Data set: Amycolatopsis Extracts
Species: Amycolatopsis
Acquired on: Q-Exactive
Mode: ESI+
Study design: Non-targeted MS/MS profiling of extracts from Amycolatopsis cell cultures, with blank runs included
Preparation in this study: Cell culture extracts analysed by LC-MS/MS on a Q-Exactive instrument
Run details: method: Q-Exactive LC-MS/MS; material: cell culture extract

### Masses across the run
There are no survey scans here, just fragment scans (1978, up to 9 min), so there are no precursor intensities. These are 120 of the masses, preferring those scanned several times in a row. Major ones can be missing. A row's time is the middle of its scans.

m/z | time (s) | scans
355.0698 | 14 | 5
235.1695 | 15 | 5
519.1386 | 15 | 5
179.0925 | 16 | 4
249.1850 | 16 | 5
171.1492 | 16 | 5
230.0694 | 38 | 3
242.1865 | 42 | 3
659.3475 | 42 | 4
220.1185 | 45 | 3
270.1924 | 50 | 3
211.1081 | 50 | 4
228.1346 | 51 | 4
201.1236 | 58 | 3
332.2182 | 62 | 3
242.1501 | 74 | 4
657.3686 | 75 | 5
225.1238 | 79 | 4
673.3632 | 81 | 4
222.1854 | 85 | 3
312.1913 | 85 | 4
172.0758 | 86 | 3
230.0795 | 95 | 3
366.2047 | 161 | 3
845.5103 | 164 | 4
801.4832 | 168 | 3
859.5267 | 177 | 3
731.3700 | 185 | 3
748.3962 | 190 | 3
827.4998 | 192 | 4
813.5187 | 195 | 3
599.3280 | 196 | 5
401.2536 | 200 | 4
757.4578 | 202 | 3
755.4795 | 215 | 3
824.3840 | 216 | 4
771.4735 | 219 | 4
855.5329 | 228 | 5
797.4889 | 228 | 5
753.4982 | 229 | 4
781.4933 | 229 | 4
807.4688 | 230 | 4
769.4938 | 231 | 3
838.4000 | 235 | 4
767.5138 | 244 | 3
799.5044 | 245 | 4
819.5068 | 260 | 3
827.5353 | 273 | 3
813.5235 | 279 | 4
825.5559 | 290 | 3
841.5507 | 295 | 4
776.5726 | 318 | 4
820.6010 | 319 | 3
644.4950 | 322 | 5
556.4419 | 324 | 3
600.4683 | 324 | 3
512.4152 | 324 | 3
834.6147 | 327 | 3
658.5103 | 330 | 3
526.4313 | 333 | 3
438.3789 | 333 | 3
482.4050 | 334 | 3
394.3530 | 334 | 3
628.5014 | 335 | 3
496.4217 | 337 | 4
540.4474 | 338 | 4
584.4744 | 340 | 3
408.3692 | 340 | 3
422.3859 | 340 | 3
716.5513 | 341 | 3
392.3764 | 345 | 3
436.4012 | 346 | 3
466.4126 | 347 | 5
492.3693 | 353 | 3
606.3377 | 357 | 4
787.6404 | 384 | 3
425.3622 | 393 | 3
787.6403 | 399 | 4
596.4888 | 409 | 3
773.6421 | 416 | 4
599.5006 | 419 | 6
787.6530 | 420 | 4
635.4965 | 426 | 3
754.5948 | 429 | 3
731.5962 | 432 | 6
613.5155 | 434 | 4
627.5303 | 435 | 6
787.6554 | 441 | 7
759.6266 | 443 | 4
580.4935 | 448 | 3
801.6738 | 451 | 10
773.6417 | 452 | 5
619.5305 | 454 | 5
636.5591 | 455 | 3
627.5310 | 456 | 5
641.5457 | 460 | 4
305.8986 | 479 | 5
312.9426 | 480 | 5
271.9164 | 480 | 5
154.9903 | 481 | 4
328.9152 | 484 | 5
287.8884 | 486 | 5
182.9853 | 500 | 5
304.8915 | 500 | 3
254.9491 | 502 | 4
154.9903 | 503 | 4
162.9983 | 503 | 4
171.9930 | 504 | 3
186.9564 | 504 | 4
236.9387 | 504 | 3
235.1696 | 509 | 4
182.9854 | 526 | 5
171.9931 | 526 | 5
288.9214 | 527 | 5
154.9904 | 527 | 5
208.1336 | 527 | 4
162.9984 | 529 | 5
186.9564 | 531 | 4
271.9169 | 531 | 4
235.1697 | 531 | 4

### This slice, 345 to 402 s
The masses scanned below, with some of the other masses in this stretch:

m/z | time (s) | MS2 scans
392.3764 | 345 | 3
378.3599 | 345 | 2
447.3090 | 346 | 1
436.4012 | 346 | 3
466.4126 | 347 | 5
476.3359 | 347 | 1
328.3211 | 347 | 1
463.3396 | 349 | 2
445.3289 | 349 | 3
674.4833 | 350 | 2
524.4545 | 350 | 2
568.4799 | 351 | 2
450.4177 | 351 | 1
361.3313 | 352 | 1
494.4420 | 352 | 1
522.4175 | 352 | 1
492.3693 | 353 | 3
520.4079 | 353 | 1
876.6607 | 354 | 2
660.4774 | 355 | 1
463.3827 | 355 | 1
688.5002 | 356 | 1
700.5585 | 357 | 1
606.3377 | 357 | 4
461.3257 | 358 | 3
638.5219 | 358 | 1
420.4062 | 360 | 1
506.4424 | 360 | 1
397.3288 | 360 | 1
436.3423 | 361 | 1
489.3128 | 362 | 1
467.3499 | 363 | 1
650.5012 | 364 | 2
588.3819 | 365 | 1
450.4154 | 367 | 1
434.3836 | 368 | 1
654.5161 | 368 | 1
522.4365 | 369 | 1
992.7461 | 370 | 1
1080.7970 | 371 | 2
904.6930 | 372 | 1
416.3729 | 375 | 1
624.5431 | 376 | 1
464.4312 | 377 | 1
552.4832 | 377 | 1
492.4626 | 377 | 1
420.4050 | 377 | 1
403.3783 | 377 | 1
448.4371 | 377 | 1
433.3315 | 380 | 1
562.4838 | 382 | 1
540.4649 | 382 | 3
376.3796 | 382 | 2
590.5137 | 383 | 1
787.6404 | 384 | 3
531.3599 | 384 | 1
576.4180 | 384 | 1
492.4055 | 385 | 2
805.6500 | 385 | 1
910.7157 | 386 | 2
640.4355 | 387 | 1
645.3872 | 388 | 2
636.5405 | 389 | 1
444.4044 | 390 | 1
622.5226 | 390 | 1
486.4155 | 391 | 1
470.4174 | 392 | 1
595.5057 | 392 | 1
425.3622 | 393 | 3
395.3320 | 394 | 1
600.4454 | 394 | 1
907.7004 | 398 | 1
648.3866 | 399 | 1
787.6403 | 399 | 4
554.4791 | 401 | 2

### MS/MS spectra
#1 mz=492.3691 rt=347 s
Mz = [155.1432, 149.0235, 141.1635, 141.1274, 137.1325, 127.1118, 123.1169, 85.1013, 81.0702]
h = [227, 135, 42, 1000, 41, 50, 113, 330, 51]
Level 4: C29H50NO5+.
Peak assignments:
- 81.0702 C6H9+
- 85.1013 C6H13+
- 123.1169 C9H15+
- 127.1118 C8H15O+
- 137.1325 C10H17+
- 141.1274 C9H17O+
- 141.1635 C10H21+
- 149.0235 C8H5O3+
- 155.1432 C10H19O+

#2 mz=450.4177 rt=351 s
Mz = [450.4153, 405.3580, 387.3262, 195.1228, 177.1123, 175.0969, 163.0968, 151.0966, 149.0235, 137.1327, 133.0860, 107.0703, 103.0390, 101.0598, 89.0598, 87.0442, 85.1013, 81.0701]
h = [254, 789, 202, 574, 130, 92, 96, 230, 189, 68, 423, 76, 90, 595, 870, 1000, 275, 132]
Ion C25H56NO5+, likely [M+NH4]+ of C25H52O5; structure open. This scan alone may not settle the call. Estimated probability 0.77.
Peak assignments:
- 81.0701 C6H9+
- 85.1013 C6H13+
- 87.0442 C4H7O2+
- 101.0598 C5H9O2+
- 103.0390 C4H7O3+
- 107.0703 C4H11O3+
- 137.1327 C10H17+
- 151.0966 C6H15O4+
- 163.0968 C7H15O4+
- 175.0969 C8H15O4+
- 195.1228 C8H19O5+
- 405.3580 C23H49O5+ (C2H7N lost)
- 450.4153 C25H56NO5+ (precursor)
Candidates for C25H52O5 [M+NH4]+, with the chance of each:
- CCCCCCCCCCCCCOCC(C)OCC(C)OCC(C)OCC(C)O (in silico): 0.12
- not listed: 0.88

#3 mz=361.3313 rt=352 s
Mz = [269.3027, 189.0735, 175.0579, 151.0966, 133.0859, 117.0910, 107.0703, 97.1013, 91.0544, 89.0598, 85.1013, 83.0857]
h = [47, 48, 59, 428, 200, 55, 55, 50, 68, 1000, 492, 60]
Likely 2-[2-(2-pentadecoxyethoxy)ethoxy]ethanol, CCCCCCCCCCCCCCCOCCOCCOCCO or a close isomer (C21H44O4, [M+H]+). Estimated probability 0.73.
Peak assignments:
- 83.0857 C6H11+
- 85.1013 C6H13+
- 91.0544 C7H7+
- 97.1013 C7H13+
- 107.0703 C4H11O3+
- 117.0910 C6H13O2+
- 151.0966 C6H15O4+

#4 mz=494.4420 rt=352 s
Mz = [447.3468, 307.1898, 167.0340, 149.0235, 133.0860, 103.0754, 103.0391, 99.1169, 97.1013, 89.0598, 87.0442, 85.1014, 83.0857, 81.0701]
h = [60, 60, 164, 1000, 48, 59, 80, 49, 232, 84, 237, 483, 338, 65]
Tentative composition C27H60NO6+. This scan alone may not settle the call. Estimated probability 0.71.
Peak assignments:
- 81.0701 C6H9+
- 83.0857 C6H11+
- 85.1014 C6H13+
- 87.0442 C4H7O2+
- 97.1013 C7H13+
- 99.1169 C7H15+
- 103.0391 C4H7O3+
- 103.0754 C5H11O2+
Candidates for C27H56O6 [M+NH4]+, with the chance of each:
- CCCCCCCCCCCCCCCCCOCCOCCOCCOCCOCCO: 0.08
- CCCCCCCCCCCCCOCCOCCOCCOCCOCCOCCCC: 0.05
- not listed: 0.87

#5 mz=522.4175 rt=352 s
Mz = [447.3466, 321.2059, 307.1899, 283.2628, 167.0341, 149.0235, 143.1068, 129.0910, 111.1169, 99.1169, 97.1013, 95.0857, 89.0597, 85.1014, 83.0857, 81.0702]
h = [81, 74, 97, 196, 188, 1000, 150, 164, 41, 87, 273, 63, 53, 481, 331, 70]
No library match. No formula scored well. Low-mass fragments fit 143.1068 C8H15O2+, 99.1169 C7H15+, 97.1013 C7H13+, 95.0857 C7H11+, 89.0597 C4H9O2+, 85.1014 C6H13+, 83.0857 C6H11+, 81.0702 C6H9+.

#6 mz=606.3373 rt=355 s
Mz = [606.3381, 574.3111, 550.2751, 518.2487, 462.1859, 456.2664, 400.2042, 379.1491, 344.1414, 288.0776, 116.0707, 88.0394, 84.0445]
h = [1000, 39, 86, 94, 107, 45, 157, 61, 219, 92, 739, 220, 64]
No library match. No formula scored well. Precursor loses C4H8 to 550.2751. Low-mass fragments fit 116.0707 C5H10NO2+, 88.0394 C3H6NO2+, 84.0445 C4H6NO+.

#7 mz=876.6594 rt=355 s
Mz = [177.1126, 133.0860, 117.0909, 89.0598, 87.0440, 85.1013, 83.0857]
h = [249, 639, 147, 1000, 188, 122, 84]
Ion C44H94NO15+, likely [M+NH4]+ of C44H90O15; structure open. Estimated probability 0.95. Likely class: Organooxygen compounds.
Peak assignments:
- 83.0857 C6H11+
- 85.1013 C6H13+
- 87.0440 C4H7O2+
- 89.0598 C4H9O2+
- 117.0909 C6H13O2+
- 133.0860 C6H13O3+
- 177.1126 C8H17O4+
Candidates for C44H90O15 [M+NH4]+, with the chance of each:
- CCCCCCCCCCCCCCCCOCCOCCOCCOCCOCCOCCOCCOCCOCCOCCOCCOCCOCCOCCO: 0.43
- not listed: 0.57

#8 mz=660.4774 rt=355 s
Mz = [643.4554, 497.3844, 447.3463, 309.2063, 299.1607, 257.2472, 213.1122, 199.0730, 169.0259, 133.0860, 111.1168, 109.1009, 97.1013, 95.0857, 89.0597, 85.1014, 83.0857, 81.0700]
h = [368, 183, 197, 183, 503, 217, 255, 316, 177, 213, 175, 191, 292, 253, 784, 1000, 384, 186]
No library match. No formula scored well. Low-mass fragments fit 111.1168 C8H15+, 109.1009 C8H13+, 97.1013 C7H13+, 95.0857 C7H11+, 89.0597 C4H9O2+, 85.1014 C6H13+, 83.0857 C6H11+, 81.0700 C6H9+. Possible markers: 89.0597 (polyethylene glycol unit).

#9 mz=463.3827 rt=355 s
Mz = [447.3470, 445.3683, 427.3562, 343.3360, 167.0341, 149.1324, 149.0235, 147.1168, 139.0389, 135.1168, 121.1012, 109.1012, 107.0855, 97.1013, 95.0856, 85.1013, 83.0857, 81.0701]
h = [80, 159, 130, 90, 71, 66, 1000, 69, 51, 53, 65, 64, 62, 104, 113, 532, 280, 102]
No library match. Candidate ion formulas, none certain: C26H55O4S+, score 0.16. Low-mass fragments fit 149.1324 C11H17+, 147.1168 C11H15+, 135.1168 C10H15+, 121.1012 C9H13+, 109.1012 C8H13+, 107.0855 C8H11+, 97.1013 C7H13+, 95.0856 C7H11+, 85.1013 C6H13+, 83.0857 C6H11+, 81.0701 C6H9+.

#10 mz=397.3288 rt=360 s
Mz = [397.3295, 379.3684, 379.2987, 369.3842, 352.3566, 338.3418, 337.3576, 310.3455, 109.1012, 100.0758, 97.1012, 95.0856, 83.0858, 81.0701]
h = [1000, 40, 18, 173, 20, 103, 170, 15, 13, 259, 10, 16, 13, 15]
Tentative composition C22H46NaO4+. This ion alone may not settle the call.

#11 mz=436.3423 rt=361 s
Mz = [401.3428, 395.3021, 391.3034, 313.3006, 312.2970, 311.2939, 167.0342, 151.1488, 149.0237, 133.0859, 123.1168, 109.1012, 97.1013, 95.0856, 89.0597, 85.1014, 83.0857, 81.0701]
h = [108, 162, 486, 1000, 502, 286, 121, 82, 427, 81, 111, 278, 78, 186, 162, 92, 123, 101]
Tentative composition C26H46NO4+.

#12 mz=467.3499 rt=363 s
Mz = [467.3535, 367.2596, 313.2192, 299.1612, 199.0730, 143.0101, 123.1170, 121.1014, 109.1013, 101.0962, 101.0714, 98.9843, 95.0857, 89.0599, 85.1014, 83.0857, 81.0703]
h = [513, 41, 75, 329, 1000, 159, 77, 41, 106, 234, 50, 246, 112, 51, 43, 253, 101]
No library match. Candidate ion formulas, none certain: C24H52O6P+, score 0.75; C29H48NaO3+, score 0.24. Top candidate: [M+H]+ of C24H51O6P. Assuming C24H52O6P+: fragment formulas: 367.2596 C18H40O5P+, 299.1612 C12H28O6P+, 199.0730 C6H16O5P+, 143.0101 C2H8O5P+, 123.1170 C9H15+, 121.1014 C9H13+, 109.1013 C8H13+, 101.0962 C6H13O+, 98.9843 H4O4P+, 95.0857 C7H11+, 85.1014 C6H13+, 83.0857 C6H11+, 81.0703 C6H9+.

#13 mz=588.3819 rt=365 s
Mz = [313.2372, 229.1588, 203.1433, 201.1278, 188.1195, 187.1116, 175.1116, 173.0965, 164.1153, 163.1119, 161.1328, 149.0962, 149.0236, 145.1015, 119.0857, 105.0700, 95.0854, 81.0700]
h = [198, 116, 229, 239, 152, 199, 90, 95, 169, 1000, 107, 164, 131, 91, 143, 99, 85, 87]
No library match. No formula scored well. Low-mass fragments fit 161.1328 C12H17+, 145.1015 C11H13+, 119.0857 C9H11+, 105.0700 C8H9+, 95.0854 C7H11+, 81.0700 C6H9+.

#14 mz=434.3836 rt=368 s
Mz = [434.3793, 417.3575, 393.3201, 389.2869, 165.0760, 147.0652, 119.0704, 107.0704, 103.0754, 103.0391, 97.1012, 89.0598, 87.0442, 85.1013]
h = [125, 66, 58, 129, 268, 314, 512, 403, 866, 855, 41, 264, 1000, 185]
Tentative composition C24H52NO5+. This ion alone may not settle the call. Estimated probability 0.51.
Peak assignments:
- 85.1013 C6H13+
- 87.0442 C4H7O2+
- 97.1012 C7H13+
- 103.0391 C4H7O3+
- 103.0754 C5H11O2+
- 107.0704 C4H11O3+
- 119.0704 C5H11O3+
- 147.0652 C6H11O4+
- 165.0760 C6H13O5+
- 417.3575 C24H49O5+ (NH3 lost)
- 434.3793 C24H52NO5+ (precursor)

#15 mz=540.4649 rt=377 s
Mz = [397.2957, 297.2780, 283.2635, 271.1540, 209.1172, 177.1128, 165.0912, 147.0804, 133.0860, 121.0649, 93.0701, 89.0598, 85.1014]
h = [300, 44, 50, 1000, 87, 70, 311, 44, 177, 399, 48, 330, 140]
Ion C32H62NO5+, likely [M+NH4]+ of C32H58O5; structure open. Estimated probability 0.99.
Peak assignments:
- 85.1014 C6H13+
- 93.0701 C7H9+
- 121.0649 C8H9O+
- 147.0804 C10H11O+
- 165.0912 C10H13O2+
- 209.1172 C12H17O3+
- 271.1540 C14H23O5+
- 283.2635 C18H35O2+
- 297.2780 C19H37O2+
- 397.2957 C23H41O5+

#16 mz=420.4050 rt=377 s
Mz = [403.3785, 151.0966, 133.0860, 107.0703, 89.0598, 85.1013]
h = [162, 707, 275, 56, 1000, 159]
Ion C24H54NO4+, likely [M+NH4]+ of C24H50O4; structure open. Estimated probability 0.97.
Peak assignments:
- 85.1013 C6H13+
- 107.0703 C4H11O3+
- 151.0966 C6H15O4+
- 403.3785 C24H51O4+ (NH3 lost)
Candidates for C24H50O4 [M+NH4]+, with the chance of each:
- 2-[2-(2-octadecoxyethoxy)ethoxy]ethanol, CCCCCCCCCCCCCCCCCCOCCOCCOCCO: 0.46
- CC(C)CCCCCCCCCCCCCCCOCCOCCOCCO (in silico): 0.06
- not listed: 0.48

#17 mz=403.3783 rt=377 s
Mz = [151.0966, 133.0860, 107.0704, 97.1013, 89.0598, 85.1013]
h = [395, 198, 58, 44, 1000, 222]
Appears at about the same time as scan 16, and together they fit one molecule, C24H50O4, as [M+NH4]+ there and [M+H]+ here. Tentatively 2-[2-(2-octadecoxyethoxy)ethoxy]ethanol, CCCCCCCCCCCCCCCCCCOCCOCCOCCO or a related isomer (C24H50O4, [M+H]+). Estimated probability 0.59.
Peak assignments:
- 85.1013 C6H13+
- 97.1013 C7H13+
- 107.0704 C4H11O3+
- 151.0966 C6H15O4+

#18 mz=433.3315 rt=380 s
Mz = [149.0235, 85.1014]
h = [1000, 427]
Ion formula C27H45O4+; adduct and structure open. Estimated probability 1.00.
Peak assignments:
- 85.1014 C6H13+
- 149.0235 C8H5O3+

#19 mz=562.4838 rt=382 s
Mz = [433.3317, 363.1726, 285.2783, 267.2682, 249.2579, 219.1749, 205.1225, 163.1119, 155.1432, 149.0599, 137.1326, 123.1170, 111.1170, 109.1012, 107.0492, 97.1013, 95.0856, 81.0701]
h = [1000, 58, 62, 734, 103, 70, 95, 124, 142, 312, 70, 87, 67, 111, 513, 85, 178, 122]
Ion formula C35H64NO4+; adduct and structure open. Estimated probability 1.00.
Peak assignments:
- 81.0701 C6H9+
- 95.0856 C7H11+
- 97.1013 C7H13+
- 107.0492 C7H7O+
- 109.1012 C8H13+
- 111.1170 C8H15+
- 123.1170 C9H15+
- 137.1326 C10H17+
- 149.0599 C9H9O2+
- 155.1432 C10H19O+
- 163.1119 C11H15O+
- 205.1225 C13H17O2+
- 219.1749 C15H23O+
- 249.2579 C18H33+
- 267.2682 C18H35O+
- 285.2783 C18H37O2+
- 433.3317 C27H45O4+

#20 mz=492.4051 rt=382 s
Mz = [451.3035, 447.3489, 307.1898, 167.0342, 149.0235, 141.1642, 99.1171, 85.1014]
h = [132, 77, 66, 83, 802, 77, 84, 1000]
Ion C30H54NO4+, likely [M+NH4]+ of C30H50O4; structure open. Estimated probability 0.94.
Peak assignments:
- 85.1014 C6H13+
- 99.1171 C7H15+
- 141.1642 C10H21+
- 149.0235 C8H5O3+
- 167.0342 C8H7O4+
- 307.1898 C18H27O4+
- 447.3489 C28H47O4+ (C2H7N lost)
Candidates for C30H50O4 [M+NH4]+, with the chance of each:
- Diundecyl phthalate, CCCCCCCCCCCOC(=O)c1ccccc1C(=O)OCCCCCCCCCCC: 0.04
- bis(9-methyldecyl) benzene-1,4-dicarboxylate, CC(C)CCCCCCCCOC(=O)c1ccc(C(=O)OCCCCCCCCC(C)C)cc1: 0.03
- CCCCCCCCCCCCOC(=O)c1ccc(C(=O)OCCCCCCCCCC)cc1 (in silico): 0.03
- not listed: 0.90

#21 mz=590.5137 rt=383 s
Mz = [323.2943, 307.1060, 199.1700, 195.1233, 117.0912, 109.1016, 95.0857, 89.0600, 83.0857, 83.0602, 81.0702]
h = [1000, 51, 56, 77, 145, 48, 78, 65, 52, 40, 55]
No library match. Candidate ion formulas, none certain: C37H68NO4+, score 0.77. Assuming C37H68NO4+: peaks explained: 323.2943 C21H39O2+, 199.1700 C12H23O2+, 117.0912 C6H13O2+, 109.1016 C8H13+, 95.0857 C7H11+, 83.0857 C6H11+, 81.0702 C6H9+.

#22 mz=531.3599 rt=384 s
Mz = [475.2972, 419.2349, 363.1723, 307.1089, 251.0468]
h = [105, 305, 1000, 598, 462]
Ion C32H52O4P+, likely [M+H]+ of C32H51O4P; structure open. Estimated probability 0.97.
Peak assignments:
- 251.0468 C12H12O4P+
- 307.1089 C16H20O4P+
- 363.1723 C20H28O4P+
- 419.2349 C24H36O4P+
- 475.2972 C28H44O4P+ (C4H8 lost)
Candidates for C32H51O4P [M+H]+, with the chance of each:
- CCCCOP(=O)(Oc1ccc(C(C)(C)C)cc1C(C)(C)C)Oc1ccc(C(C)(C)C)cc1C(C)(C)C (in silico): 0.16
- not listed: 0.84

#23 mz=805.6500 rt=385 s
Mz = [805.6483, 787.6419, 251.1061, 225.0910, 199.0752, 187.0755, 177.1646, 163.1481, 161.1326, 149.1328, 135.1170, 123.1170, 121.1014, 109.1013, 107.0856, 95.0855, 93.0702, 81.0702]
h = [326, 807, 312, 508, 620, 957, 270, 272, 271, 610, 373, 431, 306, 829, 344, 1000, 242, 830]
Tentative composition C56H85O3+. This ion alone may not settle the call. Estimated probability 0.72.
Peak assignments:
- 81.0702 C6H9+
- 93.0702 C7H9+
- 95.0855 C7H11+
- 107.0856 C8H11+
- 109.1013 C8H13+
- 121.1014 C9H13+
- 123.1170 C9H15+
- 135.1170 C10H15+
- 149.1328 C11H17+
- 161.1326 C12H17+
- 163.1481 C12H19+
- 177.1646 C13H21+
- 187.0755 C12H11O2+
- 199.0752 C13H11O2+
- 225.0910 C15H13O2+
- 251.1061 C17H15O2+
- 787.6419 C56H83O2+ (H2O lost)
- 805.6483 C56H85O3+ (precursor)

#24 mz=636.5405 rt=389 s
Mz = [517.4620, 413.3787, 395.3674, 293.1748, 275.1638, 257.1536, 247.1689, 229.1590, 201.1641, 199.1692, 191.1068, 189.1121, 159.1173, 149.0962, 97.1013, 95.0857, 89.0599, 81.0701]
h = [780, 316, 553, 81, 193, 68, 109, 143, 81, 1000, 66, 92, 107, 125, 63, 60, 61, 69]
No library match. No formula scored well. Low-mass fragments fit 159.1173 C12H15+, 149.0962 C10H13O+, 97.1013 C7H13+, 95.0857 C7H11+, 89.0599 C4H9O2+, 81.0701 C6H9+.

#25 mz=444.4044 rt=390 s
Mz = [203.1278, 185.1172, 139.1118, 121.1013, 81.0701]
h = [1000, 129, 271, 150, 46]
Ion formula C26H54NO4+; adduct and structure open. Estimated probability 1.00.
Peak assignments:
- 81.0701 C6H9+
- 121.1013 C9H13+
- 139.1118 C9H15O+
- 185.1172 C10H17O3+
- 203.1278 C10H19O4+

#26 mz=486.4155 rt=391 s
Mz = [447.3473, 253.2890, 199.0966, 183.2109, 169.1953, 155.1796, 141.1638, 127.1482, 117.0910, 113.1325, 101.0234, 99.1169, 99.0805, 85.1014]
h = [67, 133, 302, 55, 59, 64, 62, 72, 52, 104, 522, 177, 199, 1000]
Ion C28H56NO5+, likely [M+NH4]+ of C28H52O5; structure open. Estimated probability 0.98.
Peak assignments:
- 85.1014 C6H13+
- 99.0805 C6H11O+
- 99.1169 C7H15+
- 101.0234 C4H5O3+
- 113.1325 C8H17+
- 117.0910 C6H13O2+
- 127.1482 C9H19+
- 141.1638 C10H21+
- 155.1796 C11H23+
- 169.1953 C12H25+
- 183.2109 C13H27+
- 199.0966 C10H15O4+
- 253.2890 C18H37+

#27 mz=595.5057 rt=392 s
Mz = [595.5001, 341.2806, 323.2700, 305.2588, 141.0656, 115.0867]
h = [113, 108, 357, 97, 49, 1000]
Tentatively CCCCCCC=CCCCCCCCC(=O)OC(CCCCCC)CCCCCCC(=O)NC(CCCN)C(=O)O or a related isomer (C35H66N2O5, [M+H]+). Estimated probability 0.52.
Peak assignments:
- 115.0867 C5H11N2O+
- 141.0656 C6H9N2O2+
- 305.2588 C19H33N2O+
- 323.2700 C19H35N2O2+
- 341.2806 C19H37N2O3+
- 595.5001 C35H67N2O5+ (precursor)
Candidates for C35H66N2O5 [M+H]+, with the chance of each:
- CCCCCCC=CCCCCCCCC(=O)OC(CCCCCC)CCCCCCC(=O)NC(CCCN)C(=O)O: 0.28
- CCCCC=CCCCCCCCC(=O)OC(CCCCCCCC)CCCCCCC(=O)NC(CCCN)C(=O)O: 0.07
- CCCCCCC=CCCCCCCCC(=O)OC(CCCCCCC)CCCCCC(=O)NC(CCCN)C(=O)O (in silico): 0.03
- not listed: 0.62

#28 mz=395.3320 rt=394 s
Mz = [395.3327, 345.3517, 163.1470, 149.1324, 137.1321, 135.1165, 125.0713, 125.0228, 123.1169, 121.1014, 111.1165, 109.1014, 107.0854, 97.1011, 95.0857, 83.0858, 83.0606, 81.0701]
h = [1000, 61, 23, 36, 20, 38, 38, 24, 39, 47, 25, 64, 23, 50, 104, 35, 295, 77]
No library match. No formula scored well. Low-mass fragments fit 149.1324 C11H17+, 137.1321 C10H17+, 135.1165 C10H15+, 125.0713 C6H9N2O+, 123.1169 C9H15+, 121.1014 C9H13+, 111.1165 C8H15+, 109.1014 C8H13+, 107.0854 C8H11+, 97.1011 C7H13+, 95.0857 C7H11+, 83.0858 C6H11+, 83.0606 C4H7N2+, 81.0701 C6H9+.

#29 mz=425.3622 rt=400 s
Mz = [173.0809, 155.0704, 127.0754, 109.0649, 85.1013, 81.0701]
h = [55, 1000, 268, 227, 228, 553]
Ion formula C26H49O4+; adduct and structure open. Estimated probability 1.00. Likely class: Fatty Acyls.
Peak assignments:
- 81.0701 C6H9+
- 85.1013 C6H13+
- 109.0649 C7H9O+
- 127.0754 C7H11O2+
- 155.0704 C8H11O3+
- 173.0809 C8H13O4+

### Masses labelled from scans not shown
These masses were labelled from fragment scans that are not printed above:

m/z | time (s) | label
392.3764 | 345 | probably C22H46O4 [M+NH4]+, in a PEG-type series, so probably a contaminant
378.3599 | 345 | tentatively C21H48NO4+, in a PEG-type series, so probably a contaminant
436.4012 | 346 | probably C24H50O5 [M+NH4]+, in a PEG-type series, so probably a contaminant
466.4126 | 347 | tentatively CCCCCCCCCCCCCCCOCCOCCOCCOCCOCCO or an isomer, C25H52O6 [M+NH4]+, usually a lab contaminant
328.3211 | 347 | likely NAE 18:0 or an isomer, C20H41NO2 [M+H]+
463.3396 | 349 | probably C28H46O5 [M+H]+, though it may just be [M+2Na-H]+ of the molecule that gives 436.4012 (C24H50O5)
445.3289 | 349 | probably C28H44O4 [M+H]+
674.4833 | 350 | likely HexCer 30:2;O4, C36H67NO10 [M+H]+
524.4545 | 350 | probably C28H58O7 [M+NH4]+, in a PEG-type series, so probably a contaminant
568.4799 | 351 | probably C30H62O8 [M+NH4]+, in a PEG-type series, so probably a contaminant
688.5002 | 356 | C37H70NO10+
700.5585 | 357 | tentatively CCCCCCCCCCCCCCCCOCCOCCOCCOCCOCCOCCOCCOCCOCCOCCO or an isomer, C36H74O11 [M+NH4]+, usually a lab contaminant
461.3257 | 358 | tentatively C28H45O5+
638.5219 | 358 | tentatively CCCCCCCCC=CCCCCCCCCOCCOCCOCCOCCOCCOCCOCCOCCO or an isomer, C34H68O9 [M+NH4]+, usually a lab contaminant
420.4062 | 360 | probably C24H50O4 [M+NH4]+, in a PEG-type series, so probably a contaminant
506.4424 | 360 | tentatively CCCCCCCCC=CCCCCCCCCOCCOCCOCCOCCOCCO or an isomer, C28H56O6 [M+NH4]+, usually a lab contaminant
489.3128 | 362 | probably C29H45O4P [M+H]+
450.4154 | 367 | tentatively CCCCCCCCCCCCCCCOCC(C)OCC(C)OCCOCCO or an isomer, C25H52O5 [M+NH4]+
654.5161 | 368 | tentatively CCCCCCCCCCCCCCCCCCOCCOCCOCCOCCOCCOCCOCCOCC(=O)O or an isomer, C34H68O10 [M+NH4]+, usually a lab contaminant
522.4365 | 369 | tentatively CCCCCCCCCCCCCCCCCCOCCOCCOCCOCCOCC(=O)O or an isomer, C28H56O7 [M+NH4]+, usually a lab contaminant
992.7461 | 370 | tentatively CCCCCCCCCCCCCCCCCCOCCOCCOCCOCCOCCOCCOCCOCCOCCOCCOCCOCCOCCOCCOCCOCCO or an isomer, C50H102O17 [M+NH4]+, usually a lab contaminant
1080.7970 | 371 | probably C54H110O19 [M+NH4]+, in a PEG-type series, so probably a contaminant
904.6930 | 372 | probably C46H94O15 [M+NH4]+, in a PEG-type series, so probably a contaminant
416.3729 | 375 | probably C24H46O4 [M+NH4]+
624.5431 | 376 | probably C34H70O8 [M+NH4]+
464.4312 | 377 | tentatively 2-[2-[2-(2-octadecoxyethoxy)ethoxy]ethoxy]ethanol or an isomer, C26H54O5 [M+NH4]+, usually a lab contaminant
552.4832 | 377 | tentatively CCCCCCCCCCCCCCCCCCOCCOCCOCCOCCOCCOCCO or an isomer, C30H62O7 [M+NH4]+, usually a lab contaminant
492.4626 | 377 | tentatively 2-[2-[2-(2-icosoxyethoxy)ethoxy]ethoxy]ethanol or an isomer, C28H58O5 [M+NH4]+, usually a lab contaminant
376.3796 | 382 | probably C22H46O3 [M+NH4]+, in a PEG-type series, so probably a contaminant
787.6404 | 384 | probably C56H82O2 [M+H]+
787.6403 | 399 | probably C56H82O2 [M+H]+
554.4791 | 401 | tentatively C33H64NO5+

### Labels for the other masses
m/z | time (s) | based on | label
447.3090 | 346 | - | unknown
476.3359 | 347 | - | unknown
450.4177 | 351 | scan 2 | probably C25H52O5 [M+NH4]+
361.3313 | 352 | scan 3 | likely 2-[2-(2-pentadecoxyethoxy)ethoxy]ethanol or an isomer, C21H44O4 [M+H]+, usually a lab contaminant
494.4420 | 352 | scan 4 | tentatively C27H60NO6+
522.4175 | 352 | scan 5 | unknown
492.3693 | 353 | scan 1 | C29H50NO5+
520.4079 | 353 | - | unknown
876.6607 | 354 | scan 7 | probably C44H90O15 [M+NH4]+
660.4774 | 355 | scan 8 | unknown
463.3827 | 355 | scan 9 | unknown
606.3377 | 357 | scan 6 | unknown
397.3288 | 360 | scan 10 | tentatively C22H46NaO4+
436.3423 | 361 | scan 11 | tentatively C26H46NO4+
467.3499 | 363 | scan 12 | unknown
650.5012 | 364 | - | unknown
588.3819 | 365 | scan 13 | unknown
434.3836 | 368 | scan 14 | tentatively C24H52NO5+, in a PEG-type series, so probably a contaminant
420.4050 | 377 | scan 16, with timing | probably [M+NH4]+ of the molecule that gives 403.3783 (tentatively 2-[2-(2-octadecoxyethoxy)ethoxy]ethanol or an isomer), usually a lab contaminant
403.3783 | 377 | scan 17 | tentatively 2-[2-(2-octadecoxyethoxy)ethoxy]ethanol or an isomer, C24H50O4 [M+H]+, usually a lab contaminant
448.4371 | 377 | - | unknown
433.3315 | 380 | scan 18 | C27H45O4+
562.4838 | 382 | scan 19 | C35H64NO4+
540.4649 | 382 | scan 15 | probably C32H58O5 [M+NH4]+
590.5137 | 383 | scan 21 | unknown
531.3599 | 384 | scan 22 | probably C32H51O4P [M+H]+
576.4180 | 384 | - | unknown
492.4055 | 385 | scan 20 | probably C30H50O4 [M+NH4]+
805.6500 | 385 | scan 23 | tentatively C56H85O3+
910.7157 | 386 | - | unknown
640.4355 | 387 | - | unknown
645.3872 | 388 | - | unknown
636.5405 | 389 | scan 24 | unknown
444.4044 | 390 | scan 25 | C26H54NO4+
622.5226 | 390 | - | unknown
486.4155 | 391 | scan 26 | probably C28H52O5 [M+NH4]+
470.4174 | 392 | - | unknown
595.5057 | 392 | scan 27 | tentatively CCCCCCC=CCCCCCCCC(=O)OC(CCCCCC)CCCCCCC(=O)NC(CCCN)C(=O)O or an isomer, C35H66N2O5 [M+H]+
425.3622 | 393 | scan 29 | C26H49O4+
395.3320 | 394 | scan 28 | unknown
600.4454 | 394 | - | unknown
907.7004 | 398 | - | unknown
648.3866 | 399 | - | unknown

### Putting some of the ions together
- At 377 s, 2 masses probably come from one molecule, tentatively 2-[2-(2-octadecoxyethoxy)ethoxy]ethanol or an isomer (C24H50O4), usually a lab contaminant: 403.3783 [M+H]+ and 420.4050 [M+NH4]+.